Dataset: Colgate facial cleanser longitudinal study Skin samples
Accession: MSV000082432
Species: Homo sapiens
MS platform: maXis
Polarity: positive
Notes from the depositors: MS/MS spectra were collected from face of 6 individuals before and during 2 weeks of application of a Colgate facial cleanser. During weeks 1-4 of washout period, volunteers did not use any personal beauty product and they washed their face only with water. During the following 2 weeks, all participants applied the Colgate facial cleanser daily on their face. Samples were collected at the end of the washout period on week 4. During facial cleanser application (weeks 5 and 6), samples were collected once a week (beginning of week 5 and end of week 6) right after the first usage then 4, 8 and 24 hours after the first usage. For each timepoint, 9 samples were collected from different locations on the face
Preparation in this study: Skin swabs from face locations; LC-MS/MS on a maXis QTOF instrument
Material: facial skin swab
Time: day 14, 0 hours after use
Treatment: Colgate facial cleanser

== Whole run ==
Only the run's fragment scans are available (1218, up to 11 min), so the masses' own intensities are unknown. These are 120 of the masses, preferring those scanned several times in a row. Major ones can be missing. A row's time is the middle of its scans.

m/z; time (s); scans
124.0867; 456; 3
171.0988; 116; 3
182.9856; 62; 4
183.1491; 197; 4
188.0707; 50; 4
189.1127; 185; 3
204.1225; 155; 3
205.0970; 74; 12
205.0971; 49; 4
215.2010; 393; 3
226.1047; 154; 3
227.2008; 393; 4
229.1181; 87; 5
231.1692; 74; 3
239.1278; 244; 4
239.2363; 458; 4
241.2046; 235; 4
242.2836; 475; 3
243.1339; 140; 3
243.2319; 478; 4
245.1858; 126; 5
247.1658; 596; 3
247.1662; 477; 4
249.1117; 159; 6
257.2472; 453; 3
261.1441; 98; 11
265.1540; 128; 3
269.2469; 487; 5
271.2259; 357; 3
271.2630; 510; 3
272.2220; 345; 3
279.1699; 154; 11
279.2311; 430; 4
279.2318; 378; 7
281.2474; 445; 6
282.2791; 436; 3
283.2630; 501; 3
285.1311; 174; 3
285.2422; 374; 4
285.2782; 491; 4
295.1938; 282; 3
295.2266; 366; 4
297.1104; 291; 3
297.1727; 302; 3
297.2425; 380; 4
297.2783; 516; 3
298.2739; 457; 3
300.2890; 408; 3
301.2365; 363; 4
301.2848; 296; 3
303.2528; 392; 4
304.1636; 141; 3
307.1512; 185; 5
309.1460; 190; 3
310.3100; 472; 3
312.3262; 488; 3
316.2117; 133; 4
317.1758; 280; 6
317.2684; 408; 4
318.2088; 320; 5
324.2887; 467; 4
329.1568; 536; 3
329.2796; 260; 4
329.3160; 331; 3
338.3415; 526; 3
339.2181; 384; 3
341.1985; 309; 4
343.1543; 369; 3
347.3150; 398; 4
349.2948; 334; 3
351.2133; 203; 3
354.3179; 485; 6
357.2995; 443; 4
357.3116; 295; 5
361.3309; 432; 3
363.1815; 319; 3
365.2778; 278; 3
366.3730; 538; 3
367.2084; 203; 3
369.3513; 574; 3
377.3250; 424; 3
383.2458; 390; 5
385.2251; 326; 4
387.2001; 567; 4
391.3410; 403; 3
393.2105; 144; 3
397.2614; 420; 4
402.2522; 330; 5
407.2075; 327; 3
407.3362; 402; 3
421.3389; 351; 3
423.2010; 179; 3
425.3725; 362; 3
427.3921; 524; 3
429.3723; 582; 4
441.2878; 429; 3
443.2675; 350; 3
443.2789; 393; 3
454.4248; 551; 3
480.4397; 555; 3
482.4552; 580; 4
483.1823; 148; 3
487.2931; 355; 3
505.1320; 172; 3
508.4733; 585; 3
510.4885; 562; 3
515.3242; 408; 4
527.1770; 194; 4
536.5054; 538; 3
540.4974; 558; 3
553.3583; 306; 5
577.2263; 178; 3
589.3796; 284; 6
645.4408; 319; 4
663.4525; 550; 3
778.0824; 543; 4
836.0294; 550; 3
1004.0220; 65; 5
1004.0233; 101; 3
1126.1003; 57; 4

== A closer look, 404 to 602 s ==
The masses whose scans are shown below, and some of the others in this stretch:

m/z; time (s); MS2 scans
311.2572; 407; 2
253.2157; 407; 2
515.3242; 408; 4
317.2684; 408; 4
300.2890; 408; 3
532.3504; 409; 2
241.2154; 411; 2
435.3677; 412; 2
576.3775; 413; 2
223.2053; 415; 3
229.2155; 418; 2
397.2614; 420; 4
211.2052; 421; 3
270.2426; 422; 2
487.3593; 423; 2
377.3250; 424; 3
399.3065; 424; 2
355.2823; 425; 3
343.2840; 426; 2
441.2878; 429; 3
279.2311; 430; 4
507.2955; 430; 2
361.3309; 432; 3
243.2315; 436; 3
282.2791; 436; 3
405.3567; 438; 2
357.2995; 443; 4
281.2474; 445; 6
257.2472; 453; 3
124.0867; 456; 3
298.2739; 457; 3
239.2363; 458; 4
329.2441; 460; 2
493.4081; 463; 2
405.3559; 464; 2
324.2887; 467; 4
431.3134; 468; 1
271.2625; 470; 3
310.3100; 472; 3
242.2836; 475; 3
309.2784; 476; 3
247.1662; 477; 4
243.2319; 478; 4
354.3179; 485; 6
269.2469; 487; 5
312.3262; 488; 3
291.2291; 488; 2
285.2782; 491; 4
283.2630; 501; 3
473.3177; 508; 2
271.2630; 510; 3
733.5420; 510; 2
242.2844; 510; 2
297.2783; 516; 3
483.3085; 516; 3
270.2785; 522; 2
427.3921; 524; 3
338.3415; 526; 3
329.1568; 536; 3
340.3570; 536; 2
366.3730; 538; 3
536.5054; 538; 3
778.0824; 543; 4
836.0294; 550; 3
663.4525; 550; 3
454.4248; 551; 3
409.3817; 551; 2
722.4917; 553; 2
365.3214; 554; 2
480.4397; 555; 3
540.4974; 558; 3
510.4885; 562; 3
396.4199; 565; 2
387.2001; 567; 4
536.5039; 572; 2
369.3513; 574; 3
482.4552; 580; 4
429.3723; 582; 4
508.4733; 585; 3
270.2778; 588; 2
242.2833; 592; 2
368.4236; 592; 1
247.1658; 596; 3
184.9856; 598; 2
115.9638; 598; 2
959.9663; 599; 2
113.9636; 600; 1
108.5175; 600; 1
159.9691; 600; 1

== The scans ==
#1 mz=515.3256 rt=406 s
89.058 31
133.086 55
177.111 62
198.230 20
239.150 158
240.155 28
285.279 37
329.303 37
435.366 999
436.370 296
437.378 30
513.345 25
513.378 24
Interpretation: [M+H]+ of C24H50O9S; a weak lead is CCCCCCCCCCCCCCOCCOCCOCCOCCOCCOS(=O)(=O)O or something close to it. Estimated probability 0.62. Likely class: Organic sulfuric acids and derivatives.
Fragment ions:
- 133.086 = C6H13O3+
- 177.111 = C8H17O4+
- 239.150 = C10H23O6+
- 435.366 = C24H51O6+ (loss of SO3)

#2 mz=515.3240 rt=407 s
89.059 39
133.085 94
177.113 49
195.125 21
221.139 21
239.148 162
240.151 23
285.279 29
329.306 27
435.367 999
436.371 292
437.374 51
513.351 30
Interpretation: [M+H]+ of C24H50O9S; a weak lead is CCCCCCCCCCCCCCOCCOCCOCCOCCOCCOS(=O)(=O)O or something close to it. Estimated probability 0.62. Likely class: Organic sulfuric acids and derivatives.
Fragment ions:
- 133.085 = C6H13O3+
- 177.113 = C8H17O4+
- 239.148 = C10H23O6+
- 435.367 = C24H51O6+ (loss of SO3)

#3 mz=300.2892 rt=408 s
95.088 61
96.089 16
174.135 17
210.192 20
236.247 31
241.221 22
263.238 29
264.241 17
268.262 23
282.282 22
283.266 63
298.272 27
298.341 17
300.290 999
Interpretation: Ion C18H38NO2+, likely [M+H]+ of C18H37NO2; structure open.

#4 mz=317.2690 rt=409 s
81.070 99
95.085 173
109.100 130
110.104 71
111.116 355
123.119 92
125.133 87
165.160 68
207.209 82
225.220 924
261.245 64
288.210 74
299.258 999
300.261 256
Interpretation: Probably MG 15:0, C18H36O4, as [M+H]+. Estimated probability 0.79.
Fragment ions:
- 81.070 = C6H9+
- 95.085 = C7H11+
- 109.100 = C8H13+
- 111.116 = C8H15+
- 125.133 = C9H17+ (loss of C9H20O4)
- 207.209 = C15H27+
- 225.220 = C15H29O+ (loss of C3H8O3)
- 299.258 = C18H35O3+ (loss of H2O)

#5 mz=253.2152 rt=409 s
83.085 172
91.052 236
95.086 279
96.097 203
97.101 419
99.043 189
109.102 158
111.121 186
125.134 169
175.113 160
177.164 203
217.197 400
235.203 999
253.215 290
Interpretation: Ion formula C16H29O2+; adduct and structure open. A better scan would help confirm this.

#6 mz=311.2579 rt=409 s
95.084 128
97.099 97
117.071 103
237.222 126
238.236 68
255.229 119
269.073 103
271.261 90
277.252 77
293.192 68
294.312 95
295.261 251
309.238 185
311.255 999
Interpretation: Best ion formula, uncertain: C19H35O3+.

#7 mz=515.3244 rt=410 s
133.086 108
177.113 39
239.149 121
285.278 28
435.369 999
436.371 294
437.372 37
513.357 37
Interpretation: [M+H]+ of C24H50O9S; a weak lead is CCCCCCCCCCCCCCOCCOCCOCCOCCOCCOS(=O)(=O)O or something close to it. Estimated probability 0.62. Likely class: Organic sulfuric acids and derivatives.
Fragment ions:
- 133.086 = C6H13O3+
- 239.149 = C10H23O6+
- 435.369 = C24H51O6+ (loss of SO3)

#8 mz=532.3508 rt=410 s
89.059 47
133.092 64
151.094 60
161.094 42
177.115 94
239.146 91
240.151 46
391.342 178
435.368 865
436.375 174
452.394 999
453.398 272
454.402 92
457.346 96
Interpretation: Appears at about the same time as scan 1, and the two masses fit one molecule, C24H50O9S, as [M+H]+ there and [M+NH4]+ here. So this ion is probably C24H54NO9S+.

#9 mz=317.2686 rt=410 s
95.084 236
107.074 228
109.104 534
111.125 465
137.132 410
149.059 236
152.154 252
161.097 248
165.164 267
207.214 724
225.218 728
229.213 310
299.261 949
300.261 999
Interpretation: Ion formula C18H37O4+; adduct and structure open. Much of the strong signal is not assigned to this ion.

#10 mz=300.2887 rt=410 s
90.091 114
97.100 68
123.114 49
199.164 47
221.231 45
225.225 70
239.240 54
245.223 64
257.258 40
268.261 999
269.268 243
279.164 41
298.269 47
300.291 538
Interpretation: Ion formula C18H38NO2+; adduct and structure open. A better scan would help confirm this. Much of the strong signal is not assigned to this ion.

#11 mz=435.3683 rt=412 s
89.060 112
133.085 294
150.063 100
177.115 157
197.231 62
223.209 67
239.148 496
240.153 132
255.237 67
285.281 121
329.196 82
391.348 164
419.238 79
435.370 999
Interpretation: Best ion formula, uncertain: C24H51O6+.

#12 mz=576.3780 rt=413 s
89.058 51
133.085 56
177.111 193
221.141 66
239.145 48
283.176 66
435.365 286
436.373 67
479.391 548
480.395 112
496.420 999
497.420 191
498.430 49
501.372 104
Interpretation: Best ion formula, uncertain: C26H58NO10S+.

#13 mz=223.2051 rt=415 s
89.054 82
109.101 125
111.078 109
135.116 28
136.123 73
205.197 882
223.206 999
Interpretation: Ion formula C15H27O+; adduct and structure open. A better scan would help confirm this.

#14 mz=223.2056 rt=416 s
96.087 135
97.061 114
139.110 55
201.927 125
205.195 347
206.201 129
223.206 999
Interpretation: Ion C15H27O+, likely [M+H]+ of C15H26O; structure open.

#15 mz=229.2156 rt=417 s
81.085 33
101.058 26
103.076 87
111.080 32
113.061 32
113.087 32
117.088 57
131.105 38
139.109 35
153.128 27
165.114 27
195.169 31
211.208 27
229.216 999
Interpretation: Ion C14H29O2+, likely [M+H]+ of C14H28O2; structure open.

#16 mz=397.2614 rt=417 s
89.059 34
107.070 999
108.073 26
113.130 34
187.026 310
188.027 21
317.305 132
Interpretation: [M+H]+ of C19H40O6S; a weak lead is 2-(2-pentadecoxyethoxy)ethyl hydrogen sulfate, CCCCCCCCCCCCCCCOCCOCCOS(=O)(=O)O or something close to it. Estimated probability 0.62.
Fragment ions:
- 107.070 = C4H11O3+
- 187.026 = C4H11O6S+
- 317.305 = C19H41O3+ (loss of SO3)

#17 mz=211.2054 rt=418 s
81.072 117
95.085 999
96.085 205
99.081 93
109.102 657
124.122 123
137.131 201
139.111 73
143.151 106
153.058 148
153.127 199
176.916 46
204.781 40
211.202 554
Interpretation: Candidate ion formulas, none certain: C14H27O+, score 0.87. If C14H27O+: peaks explained: 153.127 C10H17O+, 139.111 C9H15O+, 137.131 C10H17+, 109.102 C8H13+, 99.081 C6H11O+, 95.085 C7H11+.

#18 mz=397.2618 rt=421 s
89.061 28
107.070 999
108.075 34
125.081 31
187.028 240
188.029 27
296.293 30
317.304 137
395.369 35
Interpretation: Best ion formula, uncertain: C19H41O6S+. A better scan would help confirm this. Estimated probability 0.77.
Ranked candidates for C19H40O6S [M+H]+:
- CCCCCCCCCCCC(CCS(=O)(=O)O)COCCOCCO, p=11%
- not listed, p=89%
Fragment ions:
- 107.070 = C4H11O3+
- 317.304 = C19H41O3+ (loss of SO3)

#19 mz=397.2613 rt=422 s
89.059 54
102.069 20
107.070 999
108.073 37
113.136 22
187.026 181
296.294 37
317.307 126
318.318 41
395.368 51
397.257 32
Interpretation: [M+H]+ of C19H40O6S; a weak lead is 2-(2-pentadecoxyethoxy)ethyl hydrogen sulfate, CCCCCCCCCCCCCCCOCCOCCOS(=O)(=O)O or something close to it. Estimated probability 0.60.
Fragment ions:
- 89.059 = C4H9O2+
- 107.070 = C4H11O3+
- 187.026 = C4H11O6S+
- 317.307 = C19H41O3+ (loss of SO3)
- 397.257 = precursor

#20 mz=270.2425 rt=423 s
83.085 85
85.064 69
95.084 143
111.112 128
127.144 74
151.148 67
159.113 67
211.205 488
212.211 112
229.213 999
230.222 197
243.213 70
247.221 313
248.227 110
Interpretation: Ion formula C16H32NO2+; adduct and structure open. A better scan would help confirm this. Much of the strong signal is not assigned to this ion.

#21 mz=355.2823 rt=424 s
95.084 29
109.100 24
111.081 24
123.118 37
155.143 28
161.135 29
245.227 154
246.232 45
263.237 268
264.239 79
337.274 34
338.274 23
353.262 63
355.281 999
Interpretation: Tentatively the lipid MG 18:2 (C21H38O4, [M+H]+). Estimated probability 0.58.
Fragment ions:
- 109.100 = C8H13+
- 111.081 = C7H11O+
- 123.118 = C9H15+
- 155.143 = C10H19O+
- 245.227 = C18H29+
- 263.237 = C18H31O+ (loss of C3H8O3)
- 337.274 = C21H37O3+ (loss of H2O)
- 355.281 = precursor

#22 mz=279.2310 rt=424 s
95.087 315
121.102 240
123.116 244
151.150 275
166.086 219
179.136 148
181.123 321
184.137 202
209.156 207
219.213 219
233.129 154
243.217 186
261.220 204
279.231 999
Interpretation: Ion formula C18H31O2+; adduct and structure open.

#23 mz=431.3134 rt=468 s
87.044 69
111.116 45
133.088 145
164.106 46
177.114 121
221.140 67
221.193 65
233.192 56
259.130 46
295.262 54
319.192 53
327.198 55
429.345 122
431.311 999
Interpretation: Best ion formula, uncertain: C27H43O4+. The call may need more than this one scan.

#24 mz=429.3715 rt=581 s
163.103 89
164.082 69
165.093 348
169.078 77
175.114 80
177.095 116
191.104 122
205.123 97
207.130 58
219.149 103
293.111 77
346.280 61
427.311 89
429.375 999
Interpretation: Ion formula C29H49O2+; adduct and structure open.

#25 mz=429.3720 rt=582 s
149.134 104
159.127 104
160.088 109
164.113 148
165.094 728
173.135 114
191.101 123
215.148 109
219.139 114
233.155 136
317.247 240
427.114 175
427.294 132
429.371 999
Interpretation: Best ion formula, uncertain: C29H49O2+. Much of the strong signal is not assigned to this ion.

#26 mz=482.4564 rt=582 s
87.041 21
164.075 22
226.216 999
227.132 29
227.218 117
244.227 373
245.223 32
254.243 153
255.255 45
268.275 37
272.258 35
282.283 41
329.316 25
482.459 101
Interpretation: Ion C30H60NO3+, likely [M+H]+ of C30H59NO3; structure open. Estimated probability 0.89. Likely class: Fatty Acyls. A better scan would help confirm this.
Fragment ions:
- 226.216 = C14H28NO+
- 244.227 = C14H30NO2+
- 482.459 = precursor

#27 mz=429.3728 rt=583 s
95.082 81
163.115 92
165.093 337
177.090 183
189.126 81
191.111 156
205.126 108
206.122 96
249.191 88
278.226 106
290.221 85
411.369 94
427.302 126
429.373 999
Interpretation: Best ion formula, uncertain: C29H49O2+.

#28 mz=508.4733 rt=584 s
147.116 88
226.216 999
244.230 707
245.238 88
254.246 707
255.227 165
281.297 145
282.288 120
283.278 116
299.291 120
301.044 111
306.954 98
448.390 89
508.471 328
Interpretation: Probably Cer 32:2;O2, C32H61NO3, as [M+H]+. Estimated probability 0.75.
Fragment ions:
- 147.116 = C11H15+
- 226.216 = C14H28NO+
- 254.246 = C16H32NO+
- 508.471 = precursor

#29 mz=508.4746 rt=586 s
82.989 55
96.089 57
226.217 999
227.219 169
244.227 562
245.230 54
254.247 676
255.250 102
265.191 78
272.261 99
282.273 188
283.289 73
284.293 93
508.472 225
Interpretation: Probably Cer 32:2;O2, C32H61NO3, as [M+H]+. Estimated probability 0.89.
Fragment ions:
- 226.217 = C14H28NO+
- 244.227 = C14H30NO2+
- 254.247 = C16H32NO+
- 284.293 = C18H38NO+
- 508.472 = precursor

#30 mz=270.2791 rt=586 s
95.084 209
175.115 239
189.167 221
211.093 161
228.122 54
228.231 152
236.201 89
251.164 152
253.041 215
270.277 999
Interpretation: Best ion formula, uncertain: C17H36NO+.

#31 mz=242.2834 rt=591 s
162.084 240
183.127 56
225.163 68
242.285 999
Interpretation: Ion formula C16H36N+; adduct and structure open.

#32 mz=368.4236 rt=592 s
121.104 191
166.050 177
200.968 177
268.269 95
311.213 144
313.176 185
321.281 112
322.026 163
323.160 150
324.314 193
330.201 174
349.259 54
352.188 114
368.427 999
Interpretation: Best ion formula, uncertain: C25H54N+. A better scan would help confirm this. Much of the strong signal is not assigned to this ion.

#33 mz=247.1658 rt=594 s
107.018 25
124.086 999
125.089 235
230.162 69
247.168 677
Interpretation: Ion formula C12H19N6+; adduct and structure open. A better scan would help confirm this. Estimated probability 0.91.
Fragment ions:
- 124.086 = C6H10N3+ (loss of C6H9N3)
- 247.168 = precursor

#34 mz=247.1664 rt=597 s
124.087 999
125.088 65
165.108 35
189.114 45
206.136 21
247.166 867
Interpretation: Ion formula C12H19N6+; adduct and structure open. A better scan would help confirm this. Estimated probability 0.97.
Fragment ions:
- 124.087 = C6H10N3+ (loss of C6H9N3)
- 189.114 = C10H13N4+ (loss of C2H6N2)
- 247.166 = precursor

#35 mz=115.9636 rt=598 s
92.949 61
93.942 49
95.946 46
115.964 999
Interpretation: Likely inorganic or metal-containing ion. A better scan would help confirm this. Estimated probability 0.71.

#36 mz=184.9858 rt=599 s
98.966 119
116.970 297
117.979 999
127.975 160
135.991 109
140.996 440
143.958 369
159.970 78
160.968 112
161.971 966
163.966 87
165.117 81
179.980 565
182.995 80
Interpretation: Likely inorganic or metal-containing ion. Estimated probability 0.80.

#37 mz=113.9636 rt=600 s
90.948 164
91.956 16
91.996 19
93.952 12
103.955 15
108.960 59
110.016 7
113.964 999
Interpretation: Likely inorganic or metal-containing ion. Estimated probability 0.80.

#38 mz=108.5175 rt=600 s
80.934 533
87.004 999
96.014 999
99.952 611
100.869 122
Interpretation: Likely inorganic or metal-containing ion. A better scan would help confirm this. Estimated probability 0.77.

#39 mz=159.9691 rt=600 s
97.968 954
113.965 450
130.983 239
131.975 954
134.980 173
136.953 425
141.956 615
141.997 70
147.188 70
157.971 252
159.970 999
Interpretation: Likely inorganic or metal-containing ion. Estimated probability 0.80.

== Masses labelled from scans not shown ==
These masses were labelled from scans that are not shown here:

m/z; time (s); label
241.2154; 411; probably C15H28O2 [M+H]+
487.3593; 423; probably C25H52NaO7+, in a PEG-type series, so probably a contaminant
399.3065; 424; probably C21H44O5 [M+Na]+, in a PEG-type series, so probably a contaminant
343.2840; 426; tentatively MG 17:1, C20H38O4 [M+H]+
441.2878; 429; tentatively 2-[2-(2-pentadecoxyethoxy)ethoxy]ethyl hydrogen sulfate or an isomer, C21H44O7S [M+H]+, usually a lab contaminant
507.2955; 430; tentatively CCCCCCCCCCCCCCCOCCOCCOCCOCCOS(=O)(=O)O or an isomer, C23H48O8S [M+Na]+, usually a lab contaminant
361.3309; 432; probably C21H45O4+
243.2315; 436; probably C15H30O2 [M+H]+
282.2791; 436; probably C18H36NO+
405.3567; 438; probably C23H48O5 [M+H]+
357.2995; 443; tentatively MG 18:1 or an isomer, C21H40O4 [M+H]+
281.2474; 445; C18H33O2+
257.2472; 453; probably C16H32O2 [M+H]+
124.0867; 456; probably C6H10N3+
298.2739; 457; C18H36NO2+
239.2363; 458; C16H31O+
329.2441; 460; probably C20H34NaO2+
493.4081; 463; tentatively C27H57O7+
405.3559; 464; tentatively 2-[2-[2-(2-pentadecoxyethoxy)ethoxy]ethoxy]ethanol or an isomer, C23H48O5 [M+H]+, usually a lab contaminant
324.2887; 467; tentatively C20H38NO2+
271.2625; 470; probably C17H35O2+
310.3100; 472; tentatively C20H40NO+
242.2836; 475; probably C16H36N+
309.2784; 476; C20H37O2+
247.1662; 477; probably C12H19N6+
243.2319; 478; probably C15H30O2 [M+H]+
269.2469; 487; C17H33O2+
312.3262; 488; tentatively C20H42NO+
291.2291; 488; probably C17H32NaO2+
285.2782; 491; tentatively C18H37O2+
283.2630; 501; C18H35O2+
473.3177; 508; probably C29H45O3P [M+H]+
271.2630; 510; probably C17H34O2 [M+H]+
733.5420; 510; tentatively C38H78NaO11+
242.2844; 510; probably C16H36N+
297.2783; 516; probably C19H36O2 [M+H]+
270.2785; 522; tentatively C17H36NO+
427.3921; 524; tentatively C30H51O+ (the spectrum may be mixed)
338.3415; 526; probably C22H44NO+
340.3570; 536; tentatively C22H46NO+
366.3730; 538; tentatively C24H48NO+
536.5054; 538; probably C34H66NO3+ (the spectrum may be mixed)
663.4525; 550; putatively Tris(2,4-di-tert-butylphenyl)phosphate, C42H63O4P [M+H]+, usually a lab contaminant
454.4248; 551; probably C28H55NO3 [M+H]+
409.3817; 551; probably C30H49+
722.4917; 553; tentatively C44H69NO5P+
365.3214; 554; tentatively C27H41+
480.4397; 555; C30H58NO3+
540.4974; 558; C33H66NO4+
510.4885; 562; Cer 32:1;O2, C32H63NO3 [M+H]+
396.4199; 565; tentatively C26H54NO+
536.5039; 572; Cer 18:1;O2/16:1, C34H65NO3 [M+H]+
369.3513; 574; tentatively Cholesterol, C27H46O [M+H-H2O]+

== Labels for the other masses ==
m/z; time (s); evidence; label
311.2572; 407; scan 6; tentatively C19H35O3+, in a PEG-type series, so probably a contaminant
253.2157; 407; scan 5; probably C16H29O2+
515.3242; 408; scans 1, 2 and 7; tentatively CCCCCCCCCCCCCCOCCOCCOCCOCCOCCOS(=O)(=O)O or an isomer, C24H50O9S [M+H]+, usually a lab contaminant
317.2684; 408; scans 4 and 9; likely MG 15:0, C18H36O4 [M+H]+
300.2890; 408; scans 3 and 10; probably C18H37NO2 [M+H]+
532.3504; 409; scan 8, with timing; probably [M+NH4]+ of the molecule that gives 515.3242 (tentatively CCCCCCCCCCCCCCOCCOCCOCCOCCOCCOS(=O)(=O)O or an isomer), usually a lab contaminant
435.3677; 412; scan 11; tentatively C24H51O6+
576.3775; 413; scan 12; tentatively C26H58NO10S+
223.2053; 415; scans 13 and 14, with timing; probably [M+H-H2O]+ of the molecule that gives 241.2154 (C15H28O2)
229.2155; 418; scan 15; probably C14H28O2 [M+H]+
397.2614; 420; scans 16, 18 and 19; tentatively 2-(2-pentadecoxyethoxy)ethyl hydrogen sulfate or an isomer, C19H40O6S [M+H]+, usually a lab contaminant
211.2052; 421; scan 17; not assigned
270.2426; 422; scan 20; probably C16H32NO2+ (the spectrum may be mixed)
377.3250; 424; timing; probably [M+H]+ of the molecule that gives 399.3065 (C21H44O5), in a PEG-type series, so probably a contaminant
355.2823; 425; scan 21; tentatively MG 18:2, C21H38O4 [M+H]+, though it lies in a PEG-type series
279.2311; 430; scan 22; probably C18H31O2+
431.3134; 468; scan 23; tentatively C27H43O4+
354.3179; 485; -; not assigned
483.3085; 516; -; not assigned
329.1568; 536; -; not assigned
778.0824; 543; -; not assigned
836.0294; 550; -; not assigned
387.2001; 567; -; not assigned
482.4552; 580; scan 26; probably C30H59NO3 [M+H]+
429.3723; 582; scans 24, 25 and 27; probably C29H49O2+
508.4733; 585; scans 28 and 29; likely Cer 32:2;O2, C32H61NO3 [M+H]+
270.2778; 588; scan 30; tentatively C17H36NO+
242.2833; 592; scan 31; probably C16H36N+
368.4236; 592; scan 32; tentatively C25H54N+ (the spectrum may be mixed)
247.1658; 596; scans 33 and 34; probably C12H19N6+
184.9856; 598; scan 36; probably an inorganic or metal-containing ion
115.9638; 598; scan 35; probably an inorganic or metal-containing ion
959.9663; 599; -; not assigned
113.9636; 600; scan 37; probably an inorganic or metal-containing ion
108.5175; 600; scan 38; probably an inorganic or metal-containing ion
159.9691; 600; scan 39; probably an inorganic or metal-containing ion

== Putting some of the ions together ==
- At 408 s, 2 masses probably come from one molecule, tentatively CCCCCCCCCCCCCCOCCOCCOCCOCCOCCOS(=O)(=O)O or an isomer (C24H50O9S), usually a lab contaminant: 515.3242 [M+H]+ and 532.3504 [M+NH4]+.
- At 411 s, 2 masses probably come from one molecule, C15H28O2: 241.2154 [M+H]+ and 223.2053 [M+H-H2O]+.
- At 424 s, 2 masses probably come from one molecule, C21H44O5, in a PEG-type series, so probably a contaminant: 399.3065 [M+Na]+ and 377.3250 [M+H]+.